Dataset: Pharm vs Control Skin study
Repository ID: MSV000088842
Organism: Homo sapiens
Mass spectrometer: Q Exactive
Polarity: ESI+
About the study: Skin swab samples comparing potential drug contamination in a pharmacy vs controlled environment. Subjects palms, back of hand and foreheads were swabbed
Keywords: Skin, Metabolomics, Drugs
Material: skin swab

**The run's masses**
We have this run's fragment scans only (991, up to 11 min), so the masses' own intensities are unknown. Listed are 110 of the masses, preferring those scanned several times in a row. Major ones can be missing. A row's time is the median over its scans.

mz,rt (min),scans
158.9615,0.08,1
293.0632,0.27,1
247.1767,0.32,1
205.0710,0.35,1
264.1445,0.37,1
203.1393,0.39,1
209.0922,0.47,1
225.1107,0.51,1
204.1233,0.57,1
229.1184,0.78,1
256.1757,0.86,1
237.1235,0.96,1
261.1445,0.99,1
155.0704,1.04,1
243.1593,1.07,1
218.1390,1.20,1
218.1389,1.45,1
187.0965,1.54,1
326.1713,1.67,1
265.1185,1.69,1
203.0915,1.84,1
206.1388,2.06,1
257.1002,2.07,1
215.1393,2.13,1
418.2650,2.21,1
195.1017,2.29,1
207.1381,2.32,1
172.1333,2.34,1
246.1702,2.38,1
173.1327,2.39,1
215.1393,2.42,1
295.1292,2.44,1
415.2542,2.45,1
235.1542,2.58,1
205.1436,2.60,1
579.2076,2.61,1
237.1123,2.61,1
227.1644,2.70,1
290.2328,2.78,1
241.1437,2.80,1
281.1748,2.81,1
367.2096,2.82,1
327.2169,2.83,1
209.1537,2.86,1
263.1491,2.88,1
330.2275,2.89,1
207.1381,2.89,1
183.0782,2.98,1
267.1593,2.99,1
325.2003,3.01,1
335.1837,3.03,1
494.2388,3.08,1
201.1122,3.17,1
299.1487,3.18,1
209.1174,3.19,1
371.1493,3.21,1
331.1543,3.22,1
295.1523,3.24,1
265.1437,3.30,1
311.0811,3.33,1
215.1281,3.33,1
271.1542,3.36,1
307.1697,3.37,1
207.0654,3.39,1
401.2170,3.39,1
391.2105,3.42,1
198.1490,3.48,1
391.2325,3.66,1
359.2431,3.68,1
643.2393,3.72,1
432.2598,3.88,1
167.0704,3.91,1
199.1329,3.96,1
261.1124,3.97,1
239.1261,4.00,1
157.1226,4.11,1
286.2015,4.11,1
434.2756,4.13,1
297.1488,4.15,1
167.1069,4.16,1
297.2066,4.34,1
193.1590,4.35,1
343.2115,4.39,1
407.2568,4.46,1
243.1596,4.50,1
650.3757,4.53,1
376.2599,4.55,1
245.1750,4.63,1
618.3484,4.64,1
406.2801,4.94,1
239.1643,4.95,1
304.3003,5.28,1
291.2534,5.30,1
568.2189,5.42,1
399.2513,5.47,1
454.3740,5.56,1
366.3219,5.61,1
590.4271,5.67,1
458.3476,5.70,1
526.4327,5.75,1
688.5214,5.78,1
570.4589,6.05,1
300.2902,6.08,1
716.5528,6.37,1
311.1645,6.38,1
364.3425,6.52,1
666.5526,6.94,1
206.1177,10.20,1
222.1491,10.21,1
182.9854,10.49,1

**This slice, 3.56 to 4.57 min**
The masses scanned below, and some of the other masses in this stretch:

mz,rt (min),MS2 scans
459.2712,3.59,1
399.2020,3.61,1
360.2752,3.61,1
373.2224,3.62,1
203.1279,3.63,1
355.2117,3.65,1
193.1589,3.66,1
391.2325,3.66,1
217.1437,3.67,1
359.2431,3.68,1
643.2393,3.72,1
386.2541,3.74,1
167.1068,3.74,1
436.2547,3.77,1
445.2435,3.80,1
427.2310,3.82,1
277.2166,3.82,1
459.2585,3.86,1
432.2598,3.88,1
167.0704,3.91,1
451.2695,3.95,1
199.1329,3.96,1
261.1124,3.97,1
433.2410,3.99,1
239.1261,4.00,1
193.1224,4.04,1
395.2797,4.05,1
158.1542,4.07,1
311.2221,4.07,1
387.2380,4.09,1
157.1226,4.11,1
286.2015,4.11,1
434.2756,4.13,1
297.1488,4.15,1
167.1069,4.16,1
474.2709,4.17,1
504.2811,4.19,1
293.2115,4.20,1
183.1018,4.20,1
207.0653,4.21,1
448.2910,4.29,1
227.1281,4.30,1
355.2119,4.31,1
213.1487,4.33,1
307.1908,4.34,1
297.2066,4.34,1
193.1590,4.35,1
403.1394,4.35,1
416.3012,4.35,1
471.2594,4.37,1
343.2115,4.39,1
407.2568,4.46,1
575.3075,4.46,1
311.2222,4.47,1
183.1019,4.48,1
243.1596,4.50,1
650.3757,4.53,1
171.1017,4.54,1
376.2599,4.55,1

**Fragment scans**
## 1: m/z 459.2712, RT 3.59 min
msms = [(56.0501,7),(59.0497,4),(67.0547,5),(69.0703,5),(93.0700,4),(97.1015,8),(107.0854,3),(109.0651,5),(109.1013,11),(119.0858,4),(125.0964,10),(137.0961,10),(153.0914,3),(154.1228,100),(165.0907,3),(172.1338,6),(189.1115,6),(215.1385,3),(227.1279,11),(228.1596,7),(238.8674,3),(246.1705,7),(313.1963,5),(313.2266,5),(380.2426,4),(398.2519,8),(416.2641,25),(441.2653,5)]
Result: Ion C22H39N2O8+, likely [M+H]+ of C22H38N2O8; structure open. (p = 0.89).
Peak assignments:
  m/z 416.2641 C21H38NO7+ loss of HNCO
  m/z 246.1705 C12H24NO4+
  m/z 228.1596 C12H22NO3+
  m/z 227.1279 C12H19O4+
  m/z 189.1115 C9H17O4+
  m/z 172.1338 C9H18NO2+
  m/z 154.1228 C9H16NO+
  m/z 137.0961 C9H13O+
  m/z 125.0964 C8H13O+
  m/z 109.1013 C8H13+
  m/z 109.0651 C7H9O+
  m/z 97.1015 C7H13+
  m/z 93.0700 C7H9+
  m/z 69.0703 C5H9+
  m/z 67.0547 C5H7+
  m/z 56.0501 C3H6N+

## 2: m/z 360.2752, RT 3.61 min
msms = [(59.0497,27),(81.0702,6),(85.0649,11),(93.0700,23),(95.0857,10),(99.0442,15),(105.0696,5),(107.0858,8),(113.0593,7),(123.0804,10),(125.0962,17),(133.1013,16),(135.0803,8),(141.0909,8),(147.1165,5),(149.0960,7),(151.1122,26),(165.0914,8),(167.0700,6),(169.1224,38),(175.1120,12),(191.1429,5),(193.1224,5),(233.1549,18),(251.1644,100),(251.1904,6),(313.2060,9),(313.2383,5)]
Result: Formula candidates: C19H38NO5+ 0.50. If C19H38NO5+: peaks explained: 313.2383 C18H33O4+, 193.1224 C12H17O2+, 191.1429 C13H19O+, 175.1120 C12H15O+, 169.1224 C10H17O2+, 167.0700 C9H11O3+, 165.0914 C10H13O2+, 151.1122 C10H15O+, 149.0960 C10H13O+, 147.1165 C11H15+, 141.0909 C8H13O2+, 135.0803 C9H11O+, 133.1013 C10H13+, 125.0962 C8H13O+, 123.0804 C8H11O+, 113.0593 C6H9O2+, 107.0858 C8H11+, 105.0696 C8H9+, 99.0442 C5H7O2+, 95.0857 C7H11+, 93.0700 C7H9+, 85.0649 C5H9O+, 81.0702 C6H9+, 59.0497 C3H7O+.

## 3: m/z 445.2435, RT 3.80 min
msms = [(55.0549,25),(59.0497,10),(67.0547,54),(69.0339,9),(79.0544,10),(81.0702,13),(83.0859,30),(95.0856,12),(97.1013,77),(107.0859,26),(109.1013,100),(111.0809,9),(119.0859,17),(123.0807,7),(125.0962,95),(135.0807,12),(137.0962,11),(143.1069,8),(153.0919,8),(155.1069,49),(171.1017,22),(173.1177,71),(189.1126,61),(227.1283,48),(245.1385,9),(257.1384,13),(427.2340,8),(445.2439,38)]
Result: Ion C22H37O9+, likely [M+H]+ of C22H36O9; structure open. (p = 0.72).
Peak assignments:
  m/z 445.2439 C22H37O9+ (precursor)
  m/z 427.2340 C22H35O8+ loss of H2O
  m/z 257.1384 C13H21O5+ loss of C9H16O4
  m/z 245.1385 C12H21O5+
  m/z 227.1283 C12H19O4+
  m/z 189.1126 C9H17O4+
  m/z 173.1177 C9H17O3+
  m/z 171.1017 C9H15O3+
  m/z 155.1069 C9H15O2+
  m/z 153.0919 C9H13O2+
  m/z 143.1069 C8H15O2+
  m/z 137.0962 C9H13O+
  m/z 135.0807 C9H11O+
  m/z 125.0962 C8H13O+
  m/z 123.0807 C8H11O+
  m/z 119.0859 C9H11+
  m/z 111.0809 C7H11O+
  m/z 109.1013 C8H13+
  m/z 107.0859 C8H11+
  m/z 97.1013 C7H13+
  m/z 95.0856 C7H11+
  m/z 83.0859 C6H11+
  m/z 81.0702 C6H9+
  m/z 79.0544 C6H7+
  m/z 69.0339 C4H5O+
  m/z 67.0547 C5H7+
  m/z 59.0497 C3H7O+
  m/z 55.0549 C4H7+

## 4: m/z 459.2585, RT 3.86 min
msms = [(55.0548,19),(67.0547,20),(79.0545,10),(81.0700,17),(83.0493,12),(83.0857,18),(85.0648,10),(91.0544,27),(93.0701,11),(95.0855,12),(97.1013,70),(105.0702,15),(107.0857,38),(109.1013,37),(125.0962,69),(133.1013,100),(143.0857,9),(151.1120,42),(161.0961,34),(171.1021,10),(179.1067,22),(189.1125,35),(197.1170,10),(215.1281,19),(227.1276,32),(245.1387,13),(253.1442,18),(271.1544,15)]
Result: Tentative composition C23H39O9+. (p = 0.83).
Peak assignments:
  m/z 271.1544 C14H23O5+ loss of C9H16O4
  m/z 253.1442 C14H21O4+
  m/z 245.1387 C12H21O5+
  m/z 227.1276 C12H19O4+
  m/z 215.1281 C11H19O4+
  m/z 197.1170 C11H17O3+
  m/z 189.1125 C9H17O4+
  m/z 179.1067 C11H15O2+
  m/z 171.1021 C9H15O3+
  m/z 161.0961 C11H13O+
  m/z 151.1120 C10H15O+
  m/z 143.0857 C11H11+
  m/z 133.1013 C10H13+
  m/z 125.0962 C8H13O+
  m/z 109.1013 C8H13+
  m/z 107.0857 C8H11+
  m/z 105.0702 C8H9+
  m/z 97.1013 C7H13+
  m/z 95.0855 C7H11+
  m/z 93.0701 C7H9+
  m/z 91.0544 C7H7+
  m/z 85.0648 C5H9O+
  m/z 83.0857 C6H11+
  m/z 83.0493 C5H7O+
  m/z 81.0700 C6H9+
  m/z 79.0545 C6H7+
  m/z 67.0547 C5H7+
  m/z 55.0548 C4H7+

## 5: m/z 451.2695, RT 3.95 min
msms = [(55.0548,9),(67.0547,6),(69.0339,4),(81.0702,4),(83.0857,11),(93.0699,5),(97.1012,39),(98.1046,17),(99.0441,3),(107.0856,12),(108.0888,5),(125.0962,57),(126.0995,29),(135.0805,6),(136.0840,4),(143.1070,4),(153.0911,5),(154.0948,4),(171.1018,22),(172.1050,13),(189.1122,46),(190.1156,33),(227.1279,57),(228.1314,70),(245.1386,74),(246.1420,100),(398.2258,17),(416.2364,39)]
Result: Fragments with one fitting formula: 171.1018 C9H15O3+, 153.0911 C9H13O2+, 135.0805 C9H11O+, 125.0962 C8H13O+, 107.0856 C8H11+, 97.1012 C7H13+, 83.0857 C6H11+, 67.0547 C5H7+, 55.0548 C4H7+.

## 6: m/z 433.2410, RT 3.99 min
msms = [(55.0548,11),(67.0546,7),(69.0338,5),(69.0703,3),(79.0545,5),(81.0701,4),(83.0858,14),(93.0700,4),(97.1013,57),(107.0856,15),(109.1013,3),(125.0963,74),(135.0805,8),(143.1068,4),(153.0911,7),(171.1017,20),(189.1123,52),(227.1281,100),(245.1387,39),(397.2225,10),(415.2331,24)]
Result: Fragments with one fitting formula: 171.1017 C9H15O3+, 153.0911 C9H13O2+, 135.0805 C9H11O+, 125.0963 C8H13O+, 107.0856 C8H11+, 97.1013 C7H13+, 83.0858 C6H11+, 67.0546 C5H7+, 55.0548 C4H7+. Formula candidates: C25H37O4S+ 0.41.

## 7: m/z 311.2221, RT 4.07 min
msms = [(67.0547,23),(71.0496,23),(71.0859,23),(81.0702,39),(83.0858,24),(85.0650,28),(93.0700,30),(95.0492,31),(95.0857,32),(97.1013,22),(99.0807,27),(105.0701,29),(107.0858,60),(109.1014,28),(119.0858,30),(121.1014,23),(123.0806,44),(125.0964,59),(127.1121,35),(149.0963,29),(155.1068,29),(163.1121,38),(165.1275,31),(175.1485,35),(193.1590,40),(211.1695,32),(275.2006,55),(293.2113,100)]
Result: Composition C18H31O4+; not identified further. (p = 1.00).
Peak assignments:
  m/z 293.2113 C18H29O3+ loss of H2O
  m/z 275.2006 C18H27O2+ loss of 2 H2O
  m/z 211.1695 C13H23O2+ loss of C5H8O2
  m/z 193.1590 C13H21O+ loss of C5H10O3
  m/z 175.1485 C13H19+ loss of C5H12O4
  m/z 165.1275 C11H17O+ loss of C7H14O3
  m/z 163.1121 C11H15O+ loss of C7H16O3
  m/z 155.1068 C9H15O2+ loss of C9H16O2
  m/z 149.0963 C10H13O+ loss of C8H18O3
  m/z 127.1121 C8H15O+ loss of C10H16O3
  m/z 125.0964 C8H13O+ loss of C10H18O3
  m/z 123.0806 C8H11O+ loss of C10H20O3
  m/z 121.1014 C9H13+ loss of C9H18O4
  m/z 119.0858 C9H11+ loss of C9H20O4
  m/z 109.1014 C8H13+
  m/z 107.0858 C8H11+
  m/z 105.0701 C8H9+
  m/z 99.0807 C6H11O+
  m/z 97.1013 C7H13+
  m/z 95.0857 C7H11+
  m/z 95.0492 C6H7O+
  m/z 93.0700 C7H9+
  m/z 85.0650 C5H9O+
  m/z 83.0858 C6H11+
  m/z 81.0702 C6H9+
  m/z 71.0859 C5H11+
  m/z 71.0496 C4H7O+
  m/z 67.0547 C5H7+

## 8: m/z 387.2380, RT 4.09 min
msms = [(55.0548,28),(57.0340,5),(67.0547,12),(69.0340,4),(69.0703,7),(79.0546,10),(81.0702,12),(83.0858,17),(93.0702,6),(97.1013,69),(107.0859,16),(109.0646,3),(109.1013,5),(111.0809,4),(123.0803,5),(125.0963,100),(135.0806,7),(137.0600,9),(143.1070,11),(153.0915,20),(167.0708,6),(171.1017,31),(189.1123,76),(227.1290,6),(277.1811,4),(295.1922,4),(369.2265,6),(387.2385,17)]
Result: Composition C20H35O7+; not identified further. (p = 1.00).
Peak assignments:
  m/z 387.2385 C20H35O7+ (precursor)
  m/z 227.1290 C12H19O4+ loss of C8H16O3
  m/z 189.1123 C9H17O4+ loss of C11H18O3
  m/z 171.1017 C9H15O3+
  m/z 167.0708 C9H11O3+
  m/z 153.0915 C9H13O2+
  m/z 143.1070 C8H15O2+
  m/z 137.0600 C8H9O2+
  m/z 135.0806 C9H11O+
  m/z 125.0963 C8H13O+
  m/z 123.0803 C8H11O+
  m/z 111.0809 C7H11O+
  m/z 109.1013 C8H13+
  m/z 107.0859 C8H11+
  m/z 97.1013 C7H13+
  m/z 93.0702 C7H9+
  m/z 83.0858 C6H11+
  m/z 81.0702 C6H9+
  m/z 79.0546 C6H7+
  m/z 69.0703 C5H9+
  m/z 67.0547 C5H7+
  m/z 57.0340 C3H5O+
  m/z 55.0548 C4H7+

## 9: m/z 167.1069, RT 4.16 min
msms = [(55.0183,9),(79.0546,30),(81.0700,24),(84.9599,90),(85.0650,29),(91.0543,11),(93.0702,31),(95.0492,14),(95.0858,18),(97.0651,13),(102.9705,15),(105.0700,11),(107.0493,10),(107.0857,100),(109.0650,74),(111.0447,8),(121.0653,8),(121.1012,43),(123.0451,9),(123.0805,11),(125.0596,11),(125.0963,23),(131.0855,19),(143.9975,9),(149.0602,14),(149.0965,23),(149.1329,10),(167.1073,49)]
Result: Composition C10H15O2+; not identified further. (p = 1.00).
Peak assignments:
  m/z 167.1073 C10H15O2+ (precursor)
  m/z 149.0965 C10H13O+ loss of H2O
  m/z 131.0855 C10H11+ loss of 2 H2O
  m/z 125.0963 C8H13O+ loss of C2H2O
  m/z 125.0596 C7H9O2+ loss of C3H6
  m/z 123.0805 C8H11O+ loss of C2H4O
  m/z 123.0451 C7H7O2+ loss of C3H8
  m/z 121.1012 C9H13+ loss of CH2O2
  m/z 121.0653 C8H9O+ loss of C2H6O
  m/z 111.0447 C6H7O2+ loss of C4H8
  m/z 109.0650 C7H9O+ loss of C3H6O
  m/z 107.0857 C8H11+ loss of C2H4O2
  m/z 107.0493 C7H7O+ loss of C3H8O
  m/z 105.0700 C8H9+ loss of C2H6O2
  m/z 97.0651 C6H9O+ loss of C4H6O
  m/z 95.0858 C7H11+ loss of C3H4O2
  m/z 95.0492 C6H7O+ loss of C4H8O
  m/z 93.0702 C7H9+ loss of C3H6O2
  m/z 91.0543 C7H7+ loss of C3H8O2
  m/z 85.0650 C5H9O+ loss of C5H6O
  m/z 81.0700 C6H9+ loss of C4H6O2
  m/z 79.0546 C6H7+ loss of C4H8O2
  m/z 55.0183 C3H3O+ loss of C7H12O

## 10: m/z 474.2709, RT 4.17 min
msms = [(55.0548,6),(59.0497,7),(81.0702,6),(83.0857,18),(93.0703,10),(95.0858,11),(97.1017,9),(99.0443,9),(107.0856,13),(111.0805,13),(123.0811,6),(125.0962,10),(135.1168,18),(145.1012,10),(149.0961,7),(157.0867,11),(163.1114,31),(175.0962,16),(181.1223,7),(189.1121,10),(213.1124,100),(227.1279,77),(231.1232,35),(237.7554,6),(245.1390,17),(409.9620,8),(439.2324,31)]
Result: Tentative composition C23H40NO9+. Another ion of the same compound would help confirm this. (p = 0.66).
Peak assignments:
  m/z 439.2324 C23H35O8+ loss of H2O + NH3
  m/z 245.1390 C12H21O5+
  m/z 231.1232 C11H19O5+
  m/z 227.1279 C12H19O4+
  m/z 213.1124 C11H17O4+
  m/z 189.1121 C9H17O4+
  m/z 181.1223 C11H17O2+
  m/z 175.0962 C8H15O4+
  m/z 163.1114 C11H15O+
  m/z 157.0867 C8H13O3+
  m/z 149.0961 C10H13O+
  m/z 145.1012 C11H13+
  m/z 135.1168 C10H15+
  m/z 125.0962 C8H13O+
  m/z 123.0811 C8H11O+
  m/z 111.0805 C7H11O+
  m/z 107.0856 C8H11+
  m/z 99.0443 C5H7O2+
  m/z 97.1017 C7H13+
  m/z 95.0858 C7H11+
  m/z 93.0703 C7H9+
  m/z 83.0857 C6H11+
  m/z 81.0702 C6H9+
  m/z 59.0497 C3H7O+
  m/z 55.0548 C4H7+

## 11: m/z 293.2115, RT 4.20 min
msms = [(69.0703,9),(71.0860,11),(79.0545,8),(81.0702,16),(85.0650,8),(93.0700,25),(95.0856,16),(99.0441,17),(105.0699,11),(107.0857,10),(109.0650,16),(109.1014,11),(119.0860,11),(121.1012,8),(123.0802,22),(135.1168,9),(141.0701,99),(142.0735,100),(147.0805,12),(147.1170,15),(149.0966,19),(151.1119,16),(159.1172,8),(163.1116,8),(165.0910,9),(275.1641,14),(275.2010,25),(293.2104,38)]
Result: Composition C18H29O3+; not identified further. (p = 1.00).
Peak assignments:
  m/z 293.2104 C18H29O3+ (precursor)
  m/z 275.2010 C18H27O2+ loss of H2O
  m/z 165.0910 C10H13O2+ loss of C8H16O
  m/z 163.1116 C11H15O+ loss of C7H14O2
  m/z 159.1172 C12H15+ loss of C6H14O3
  m/z 151.1119 C10H15O+ loss of C8H14O2
  m/z 149.0966 C10H13O+ loss of C8H16O2
  m/z 147.1170 C11H15+ loss of C7H14O3
  m/z 147.0805 C10H11O+ loss of C8H18O2
  m/z 141.0701 C11H9+
  m/z 135.1168 C10H15+ loss of C8H14O3
  m/z 123.0802 C8H11O+ loss of C10H18O2
  m/z 121.1012 C9H13+ loss of C9H16O3
  m/z 119.0860 C9H11+ loss of C9H18O3
  m/z 109.1014 C8H13+ loss of C10H16O3
  m/z 109.0650 C7H9O+ loss of C11H20O2
  m/z 107.0857 C8H11+ loss of C10H18O3
  m/z 105.0699 C8H9+ loss of C10H20O3
  m/z 99.0441 C5H7O2+ loss of C13H22O
  m/z 95.0856 C7H11+ loss of C11H18O3
  m/z 93.0700 C7H9+
  m/z 85.0650 C5H9O+
  m/z 81.0702 C6H9+
  m/z 79.0545 C6H7+
  m/z 71.0860 C5H11+
  m/z 69.0703 C5H9+

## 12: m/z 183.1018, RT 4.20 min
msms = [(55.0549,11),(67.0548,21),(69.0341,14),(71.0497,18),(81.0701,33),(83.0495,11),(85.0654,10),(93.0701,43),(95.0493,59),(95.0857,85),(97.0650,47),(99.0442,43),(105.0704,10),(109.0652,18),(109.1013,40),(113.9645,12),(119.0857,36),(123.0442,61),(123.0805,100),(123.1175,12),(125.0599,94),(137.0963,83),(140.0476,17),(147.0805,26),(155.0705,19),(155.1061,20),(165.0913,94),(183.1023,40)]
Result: Composition C10H15O3+; not identified further. (p = 1.00).
Peak assignments:
  m/z 183.1023 C10H15O3+ (precursor)
  m/z 165.0913 C10H13O2+ loss of H2O
  m/z 155.1061 C9H15O2+ loss of CO
  m/z 155.0705 C8H11O3+ loss of C2H4
  m/z 147.0805 C10H11O+ loss of 2 H2O
  m/z 140.0476 C7H8O3+•
  m/z 137.0963 C9H13O+ loss of CH2O2
  m/z 125.0599 C7H9O2+ loss of C3H6O
  m/z 123.0805 C8H11O+ loss of C2H4O2
  m/z 123.0442 C7H7O2+ loss of C3H8O
  m/z 119.0857 C9H11+ loss of CH2O2 + H2O
  m/z 109.1013 C8H13+ loss of C2H2O3
  m/z 109.0652 C7H9O+ loss of C3H6O2
  m/z 105.0704 C8H9+ loss of C2H6O3
  m/z 99.0442 C5H7O2+ loss of C5H8O
  m/z 97.0650 C6H9O+ loss of C4H6O2
  m/z 95.0857 C7H11+ loss of C3H4O3
  m/z 95.0493 C6H7O+ loss of C4H8O2
  m/z 93.0701 C7H9+ loss of C3H6O3
  m/z 85.0654 C5H9O+ loss of C5H6O2
  m/z 83.0495 C5H7O+ loss of C5H8O2
  m/z 81.0701 C6H9+ loss of C4H6O3
  m/z 71.0497 C4H7O+ loss of C6H8O2
  m/z 69.0341 C4H5O+ loss of C6H10O2
  m/z 67.0548 C5H7+ loss of C5H8O3
  m/z 55.0549 C4H7+ loss of C6H8O3

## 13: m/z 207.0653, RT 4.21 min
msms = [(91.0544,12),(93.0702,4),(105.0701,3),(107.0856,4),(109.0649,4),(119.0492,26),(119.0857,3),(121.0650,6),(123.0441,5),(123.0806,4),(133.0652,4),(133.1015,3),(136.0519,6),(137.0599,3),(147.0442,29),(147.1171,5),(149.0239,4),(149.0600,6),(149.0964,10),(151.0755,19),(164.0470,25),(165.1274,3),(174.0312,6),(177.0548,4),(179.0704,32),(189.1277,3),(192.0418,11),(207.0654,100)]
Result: Composition C11H11O4+; not identified further. (p = 1.00).
Peak assignments:
  m/z 207.0654 C11H11O4+ (precursor)
  m/z 192.0418 C10H8O4+•
  m/z 179.0704 C10H11O3+ loss of CO
  m/z 177.0548 C10H9O3+ loss of CH2O
  m/z 174.0312 C10H6O3+•
  m/z 164.0470 C9H8O3+•
  m/z 151.0755 C9H11O2+ loss of C2O2
  m/z 149.0600 C9H9O2+ loss of C2H2O2
  m/z 149.0239 C8H5O3+ loss of C3H6O
  m/z 147.0442 C9H7O2+ loss of C2H4O2
  m/z 137.0599 C8H9O2+ loss of C3H2O2
  m/z 136.0519 C8H8O2+•
  m/z 133.0652 C9H9O+ loss of C2H2O3
  m/z 123.0806 C8H11O+ loss of C3O3
  m/z 123.0441 C7H7O2+ loss of C4H4O2
  m/z 121.0650 C8H9O+ loss of C3H2O3
  m/z 119.0857 C9H11+ loss of C2O4
  m/z 119.0492 C8H7O+ loss of C3H4O3
  m/z 109.0649 C7H9O+ loss of C4H2O3
  m/z 107.0856 C8H11+ loss of C3O4
  m/z 105.0701 C8H9+ loss of C3H2O4
  m/z 93.0702 C7H9+ loss of C4H2O4
  m/z 91.0544 C7H7+ loss of C4H4O4

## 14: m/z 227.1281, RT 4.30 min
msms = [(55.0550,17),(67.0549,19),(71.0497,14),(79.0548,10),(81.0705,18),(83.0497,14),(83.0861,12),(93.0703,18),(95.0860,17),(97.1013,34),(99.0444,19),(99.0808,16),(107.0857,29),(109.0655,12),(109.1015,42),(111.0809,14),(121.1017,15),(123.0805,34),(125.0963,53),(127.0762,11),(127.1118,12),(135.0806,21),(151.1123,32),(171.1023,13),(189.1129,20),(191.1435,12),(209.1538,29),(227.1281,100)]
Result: Composition C12H19O4+; not identified further. (p = 1.00).
Peak assignments:
  m/z 227.1281 C12H19O4+ (precursor)
  m/z 189.1129 C9H17O4+ loss of C3H2
  m/z 171.1023 C9H15O3+ loss of C3H4O
  m/z 151.1123 C10H15O+ loss of C2H4O3
  m/z 135.0806 C9H11O+ loss of C3H8O3
  m/z 127.1118 C8H15O+ loss of C4H4O3
  m/z 127.0762 C7H11O2+ loss of C5H8O2
  m/z 125.0963 C8H13O+ loss of C4H6O3
  m/z 123.0805 C8H11O+ loss of C4H8O3
  m/z 121.1017 C9H13+ loss of C3H6O4
  m/z 111.0809 C7H11O+ loss of C5H8O3
  m/z 109.1015 C8H13+ loss of C4H6O4
  m/z 109.0655 C7H9O+ loss of C5H10O3
  m/z 107.0857 C8H11+ loss of C4H8O4
  m/z 99.0808 C6H11O+ loss of C6H8O3
  m/z 99.0444 C5H7O2+ loss of C7H12O2
  m/z 97.1013 C7H13+ loss of C5H6O4
  m/z 95.0860 C7H11+ loss of C5H8O4
  m/z 93.0703 C7H9+ loss of C5H10O4
  m/z 83.0861 C6H11+ loss of C6H8O4
  m/z 83.0497 C5H7O+ loss of C7H12O3
  m/z 81.0705 C6H9+ loss of C6H10O4
  m/z 79.0548 C6H7+ loss of C6H12O4
  m/z 71.0497 C4H7O+ loss of C8H12O3
  m/z 67.0549 C5H7+ loss of C7H12O4
  m/z 55.0550 C4H7+ loss of C8H12O4

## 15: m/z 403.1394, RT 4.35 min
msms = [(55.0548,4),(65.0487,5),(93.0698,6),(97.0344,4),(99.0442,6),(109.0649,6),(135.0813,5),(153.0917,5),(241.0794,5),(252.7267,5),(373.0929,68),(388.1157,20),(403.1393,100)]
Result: Ion C21H23O8+, likely [M+H]+ of C21H22O8; structure open. (p = 0.73).
Chance of each structure for C21H22O8 [M+H]+:
  Nobiletin, COc1ccc(-c2cc(=O)c3c(OC)c(OC)c(OC)c(OC)c3o2)cc1OC 15%
  COc1ccc(OC)c(-c2cc(=O)c3c(OC)c(OC)c(OC)c(OC)c3o2)c1 11%
  not listed 74%
Peak assignments:
  m/z 403.1393 C21H23O8+ (precursor)
  m/z 388.1157 C20H20O8+•
  m/z 373.0929 C19H17O8+ loss of C2H6
  m/z 153.0917 C9H13O2+
  m/z 135.0813 C9H11O+
  m/z 109.0649 C7H9O+
  m/z 99.0442 C5H7O2+
  m/z 93.0698 C7H9+
  m/z 55.0548 C4H7+

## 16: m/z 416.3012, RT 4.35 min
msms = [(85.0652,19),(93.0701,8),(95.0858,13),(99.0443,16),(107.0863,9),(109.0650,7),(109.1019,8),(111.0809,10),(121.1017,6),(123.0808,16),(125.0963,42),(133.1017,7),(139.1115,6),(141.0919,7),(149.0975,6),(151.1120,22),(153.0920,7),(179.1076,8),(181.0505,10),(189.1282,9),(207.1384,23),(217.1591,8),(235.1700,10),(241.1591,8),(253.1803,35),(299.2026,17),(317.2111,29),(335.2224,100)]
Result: Formula candidates: C22H42NO6+ 0.65. If C22H42NO6+: assigned ions: 335.2224 C20H31O4+, 317.2111 C20H29O3+, 253.1803 C15H25O3+, 217.1591 C15H21O+, 207.1384 C13H19O2+, 189.1282 C13H17O+, 181.0505 C9H9O4+, 179.1076 C11H15O2+, 153.0920 C9H13O2+, 151.1120 C10H15O+, 141.0919 C8H13O2+, 139.1115 C9H15O+, 133.1017 C10H13+, 125.0963 C8H13O+, 123.0808 C8H11O+, 121.1017 C9H13+, 111.0809 C7H11O+, 109.1019 C8H13+, 109.0650 C7H9O+, 107.0863 C8H11+, 99.0443 C5H7O2+, 95.0858 C7H11+, 93.0701 C7H9+, 85.0652 C5H9O+.

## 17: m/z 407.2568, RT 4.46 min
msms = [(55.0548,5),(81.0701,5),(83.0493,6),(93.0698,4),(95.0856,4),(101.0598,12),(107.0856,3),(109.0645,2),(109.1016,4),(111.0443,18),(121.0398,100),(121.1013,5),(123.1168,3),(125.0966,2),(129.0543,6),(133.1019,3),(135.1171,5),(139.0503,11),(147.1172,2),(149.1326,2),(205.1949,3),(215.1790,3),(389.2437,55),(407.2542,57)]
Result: Fragments with one fitting formula: 139.0503 C6H7N2O2+, 129.0543 C6H9O3+, 111.0443 C6H7O2+, 101.0598 C5H9O2+, 83.0493 C5H7O+, 81.0701 C6H9+.

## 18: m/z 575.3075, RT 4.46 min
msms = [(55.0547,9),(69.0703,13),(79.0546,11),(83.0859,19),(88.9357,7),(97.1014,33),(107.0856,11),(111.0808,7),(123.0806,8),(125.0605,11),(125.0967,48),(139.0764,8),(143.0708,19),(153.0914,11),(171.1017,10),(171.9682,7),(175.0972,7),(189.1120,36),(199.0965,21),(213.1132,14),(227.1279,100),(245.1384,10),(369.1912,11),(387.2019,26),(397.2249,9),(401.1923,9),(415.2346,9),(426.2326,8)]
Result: Tentative composition C28H47O12+.
Peak assignments:
  m/z 387.2019 C19H31O8+ loss of C9H16O4
  m/z 369.1912 C19H29O7+
  m/z 245.1384 C12H21O5+
  m/z 227.1279 C12H19O4+
  m/z 213.1132 C11H17O4+
  m/z 199.0965 C10H15O4+
  m/z 189.1120 C9H17O4+
  m/z 175.0972 C8H15O4+
  m/z 171.1017 C9H15O3+
  m/z 153.0914 C9H13O2+
  m/z 143.0708 C7H11O3+
  m/z 139.0764 C8H11O2+
  m/z 125.0967 C8H13O+
  m/z 125.0605 C7H9O2+
  m/z 123.0806 C8H11O+
  m/z 111.0808 C7H11O+
  m/z 107.0856 C8H11+
  m/z 97.1014 C7H13+
  m/z 83.0859 C6H11+
  m/z 79.0546 C6H7+
  m/z 69.0703 C5H9+
  m/z 55.0547 C4H7+

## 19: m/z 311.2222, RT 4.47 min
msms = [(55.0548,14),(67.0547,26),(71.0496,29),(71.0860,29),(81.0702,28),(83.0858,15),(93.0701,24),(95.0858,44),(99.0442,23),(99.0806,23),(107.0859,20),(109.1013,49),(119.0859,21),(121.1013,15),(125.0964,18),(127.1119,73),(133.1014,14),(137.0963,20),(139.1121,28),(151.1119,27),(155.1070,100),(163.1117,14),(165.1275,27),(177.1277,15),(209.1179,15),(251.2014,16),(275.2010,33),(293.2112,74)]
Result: Composition C18H31O4+; not identified further. (p = 1.00).
Peak assignments:
  m/z 293.2112 C18H29O3+ loss of H2O
  m/z 275.2010 C18H27O2+ loss of 2 H2O
  m/z 251.2014 C16H27O2+ loss of C2H4O2
  m/z 209.1179 C12H17O3+ loss of C6H14O
  m/z 177.1277 C12H17O+ loss of C6H14O3
  m/z 165.1275 C11H17O+ loss of C7H14O3
  m/z 163.1117 C11H15O+ loss of C7H16O3
  m/z 155.1070 C9H15O2+ loss of C9H16O2
  m/z 151.1119 C10H15O+ loss of C8H16O3
  m/z 139.1121 C9H15O+ loss of C9H16O3
  m/z 137.0963 C9H13O+ loss of C9H18O3
  m/z 133.1014 C10H13+ loss of C8H18O4
  m/z 127.1119 C8H15O+ loss of C10H16O3
  m/z 125.0964 C8H13O+ loss of C10H18O3
  m/z 121.1013 C9H13+ loss of C9H18O4
  m/z 119.0859 C9H11+ loss of C9H20O4
  m/z 109.1013 C8H13+
  m/z 107.0859 C8H11+
  m/z 99.0806 C6H11O+
  m/z 99.0442 C5H7O2+
  m/z 95.0858 C7H11+
  m/z 93.0701 C7H9+
  m/z 83.0858 C6H11+
  m/z 81.0702 C6H9+
  m/z 71.0860 C5H11+
  m/z 71.0496 C4H7O+
  m/z 67.0547 C5H7+
  m/z 55.0548 C4H7+

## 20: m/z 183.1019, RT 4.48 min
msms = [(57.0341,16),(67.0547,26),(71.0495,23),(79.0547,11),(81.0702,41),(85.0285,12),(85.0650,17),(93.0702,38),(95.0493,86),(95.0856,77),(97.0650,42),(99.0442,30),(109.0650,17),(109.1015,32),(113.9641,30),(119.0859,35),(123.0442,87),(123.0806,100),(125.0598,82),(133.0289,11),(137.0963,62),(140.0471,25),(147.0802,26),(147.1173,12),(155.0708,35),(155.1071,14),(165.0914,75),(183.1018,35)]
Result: Composition C10H15O3+; not identified further. (p = 1.00).
Peak assignments:
  m/z 183.1018 C10H15O3+ (precursor)
  m/z 165.0914 C10H13O2+ loss of H2O
  m/z 155.1071 C9H15O2+ loss of CO
  m/z 155.0708 C8H11O3+ loss of C2H4
  m/z 147.0802 C10H11O+ loss of 2 H2O
  m/z 140.0471 C7H8O3+•
  m/z 137.0963 C9H13O+ loss of CH2O2
  m/z 125.0598 C7H9O2+ loss of C3H6O
  m/z 123.0806 C8H11O+ loss of C2H4O2
  m/z 123.0442 C7H7O2+ loss of C3H8O
  m/z 119.0859 C9H11+ loss of CH2O2 + H2O
  m/z 109.1015 C8H13+ loss of C2H2O3
  m/z 109.0650 C7H9O+ loss of C3H6O2
  m/z 99.0442 C5H7O2+ loss of C5H8O
  m/z 97.0650 C6H9O+ loss of C4H6O2
  m/z 95.0856 C7H11+ loss of C3H4O3
  m/z 95.0493 C6H7O+ loss of C4H8O2
  m/z 93.0702 C7H9+ loss of C3H6O3
  m/z 85.0650 C5H9O+ loss of C5H6O2
  m/z 85.0285 C4H5O2+ loss of C6H10O
  m/z 81.0702 C6H9+ loss of C4H6O3
  m/z 79.0547 C6H7+ loss of C4H8O3
  m/z 71.0495 C4H7O+ loss of C6H8O2
  m/z 67.0547 C5H7+ loss of C5H8O3
  m/z 57.0341 C3H5O+ loss of C7H10O2

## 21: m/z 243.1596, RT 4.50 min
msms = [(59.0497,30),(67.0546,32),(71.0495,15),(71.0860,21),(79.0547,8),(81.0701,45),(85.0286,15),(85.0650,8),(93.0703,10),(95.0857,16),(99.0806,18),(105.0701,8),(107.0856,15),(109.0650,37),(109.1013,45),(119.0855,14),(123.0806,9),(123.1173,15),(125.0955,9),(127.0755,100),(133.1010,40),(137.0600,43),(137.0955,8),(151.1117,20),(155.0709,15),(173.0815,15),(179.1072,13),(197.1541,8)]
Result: Ion C13H23O4+, likely [M+H]+ of C13H22O4; structure open. (p = 0.82).
Peak assignments:
  m/z 197.1541 C12H21O2+ loss of CH2O2
  m/z 179.1072 C11H15O2+
  m/z 173.0815 C8H13O4+ loss of C5H10
  m/z 155.0709 C8H11O3+ loss of C5H12O
  m/z 151.1117 C10H15O+ loss of C3H8O3
  m/z 137.0955 C9H13O+ loss of C4H10O3
  m/z 133.1010 C10H13+
  m/z 127.0755 C7H11O2+ loss of C6H12O2
  m/z 125.0955 C8H13O+ loss of C5H10O3
  m/z 123.1173 C9H15+ loss of C4H8O4
  m/z 123.0806 C8H11O+ loss of C5H12O3
  m/z 119.0855 C9H11+
  m/z 109.1013 C8H13+ loss of C5H10O4
  m/z 109.0650 C7H9O+ loss of C6H14O3
  m/z 107.0856 C8H11+ loss of C5H12O4
  m/z 105.0701 C8H9+
  m/z 99.0806 C6H11O+ loss of C7H12O3
  m/z 95.0857 C7H11+ loss of C6H12O4
  m/z 93.0703 C7H9+ loss of C6H14O4
  m/z 85.0650 C5H9O+ loss of C8H14O3
  m/z 85.0286 C4H5O2+ loss of C9H18O2
  m/z 81.0701 C6H9+ loss of C7H14O4
  m/z 79.0547 C6H7+ loss of C7H16O4
  m/z 71.0860 C5H11+ loss of C8H12O4
  m/z 71.0495 C4H7O+ loss of C9H16O3
  m/z 67.0546 C5H7+ loss of C8H16O4
  m/z 59.0497 C3H7O+ loss of C10H16O3

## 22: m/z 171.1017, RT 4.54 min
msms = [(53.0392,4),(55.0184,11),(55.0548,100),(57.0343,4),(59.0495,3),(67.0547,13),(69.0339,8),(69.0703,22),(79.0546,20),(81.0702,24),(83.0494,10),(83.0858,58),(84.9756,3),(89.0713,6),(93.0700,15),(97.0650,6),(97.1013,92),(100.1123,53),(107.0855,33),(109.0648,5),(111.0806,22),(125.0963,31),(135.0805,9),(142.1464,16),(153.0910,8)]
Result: Composition C9H15O3+; not identified further. (p = 1.00).
Peak assignments:
  m/z 153.0910 C9H13O2+ loss of H2O
  m/z 135.0805 C9H11O+ loss of 2 H2O
  m/z 125.0963 C8H13O+ loss of CH2O2
  m/z 111.0806 C7H11O+ loss of C2H4O2
  m/z 109.0648 C7H9O+ loss of C2H6O2
  m/z 107.0855 C8H11+ loss of CH2O2 + H2O
  m/z 97.1013 C7H13+ loss of C2H2O3
  m/z 97.0650 C6H9O+ loss of C3H6O2
  m/z 93.0700 C7H9+ loss of C2H6O3
  m/z 83.0858 C6H11+ loss of C3H4O3
  m/z 83.0494 C5H7O+ loss of C4H8O2
  m/z 81.0702 C6H9+ loss of C3H6O3
  m/z 79.0546 C6H7+ loss of C3H8O3
  m/z 69.0703 C5H9+ loss of C4H6O3
  m/z 69.0339 C4H5O+ loss of C5H10O2
  m/z 67.0547 C5H7+ loss of C4H8O3
  m/z 55.0548 C4H7+ loss of C5H8O3
  m/z 55.0184 C3H3O+ loss of C6H12O2

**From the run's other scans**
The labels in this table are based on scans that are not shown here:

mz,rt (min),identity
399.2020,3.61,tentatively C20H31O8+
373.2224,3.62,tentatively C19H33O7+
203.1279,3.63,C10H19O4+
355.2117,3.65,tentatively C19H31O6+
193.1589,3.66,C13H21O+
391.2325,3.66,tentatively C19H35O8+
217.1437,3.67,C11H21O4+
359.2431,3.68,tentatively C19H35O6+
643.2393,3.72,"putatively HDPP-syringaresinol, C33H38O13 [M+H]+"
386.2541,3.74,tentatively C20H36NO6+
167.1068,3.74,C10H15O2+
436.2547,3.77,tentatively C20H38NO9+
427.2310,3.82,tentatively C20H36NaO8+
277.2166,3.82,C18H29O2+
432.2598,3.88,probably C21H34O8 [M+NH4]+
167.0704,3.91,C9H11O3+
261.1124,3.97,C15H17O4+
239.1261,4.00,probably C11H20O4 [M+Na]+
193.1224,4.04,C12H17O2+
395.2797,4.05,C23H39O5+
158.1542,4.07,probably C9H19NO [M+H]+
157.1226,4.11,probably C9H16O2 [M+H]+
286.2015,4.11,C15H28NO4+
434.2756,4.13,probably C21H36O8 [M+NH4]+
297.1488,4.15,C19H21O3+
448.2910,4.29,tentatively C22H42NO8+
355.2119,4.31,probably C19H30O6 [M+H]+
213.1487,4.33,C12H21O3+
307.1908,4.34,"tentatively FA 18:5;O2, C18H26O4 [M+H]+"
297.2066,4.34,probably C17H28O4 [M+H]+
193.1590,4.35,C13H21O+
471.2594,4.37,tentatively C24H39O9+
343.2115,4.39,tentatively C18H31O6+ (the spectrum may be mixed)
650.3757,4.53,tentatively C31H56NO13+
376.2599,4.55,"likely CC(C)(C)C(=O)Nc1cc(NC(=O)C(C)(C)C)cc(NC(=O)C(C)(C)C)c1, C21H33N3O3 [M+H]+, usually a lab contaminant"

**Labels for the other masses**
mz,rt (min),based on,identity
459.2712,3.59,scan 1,probably C22H38N2O8 [M+H]+
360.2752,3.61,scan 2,unknown
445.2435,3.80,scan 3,probably C22H36O9 [M+H]+
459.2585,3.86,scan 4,tentatively C23H39O9+
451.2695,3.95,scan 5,unknown
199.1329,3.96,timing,probably [M+H-H2O]+ of the molecule that gives 239.1261 (C11H20O4)
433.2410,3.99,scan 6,unknown
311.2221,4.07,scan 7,C18H31O4+
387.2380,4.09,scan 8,C20H35O7+
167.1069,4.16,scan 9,C10H15O2+
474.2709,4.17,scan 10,tentatively C23H40NO9+
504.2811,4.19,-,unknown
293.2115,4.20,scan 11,C18H29O3+
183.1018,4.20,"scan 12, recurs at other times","C10H15O3+ (perhaps background, or a peak's tail)"
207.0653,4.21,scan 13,C11H11O4+
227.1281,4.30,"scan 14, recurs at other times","C12H19O4+ (perhaps background, or a peak's tail)"
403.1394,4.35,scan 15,probably C21H22O8 [M+H]+
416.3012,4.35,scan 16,unknown
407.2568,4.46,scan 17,unknown
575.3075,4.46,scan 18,tentatively C28H47O12+
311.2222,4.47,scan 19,C18H31O4+
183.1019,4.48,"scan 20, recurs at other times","C10H15O3+ (perhaps background, or a peak's tail)"
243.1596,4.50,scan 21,probably C13H22O4 [M+H]+
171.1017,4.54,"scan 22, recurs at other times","C9H15O3+ (perhaps background, or a peak's tail)"

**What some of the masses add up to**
- At 4.00 min, 2 masses probably come from one molecule, C11H20O4: 239.1261 [M+Na]+ and 199.1329 [M+H-H2O]+.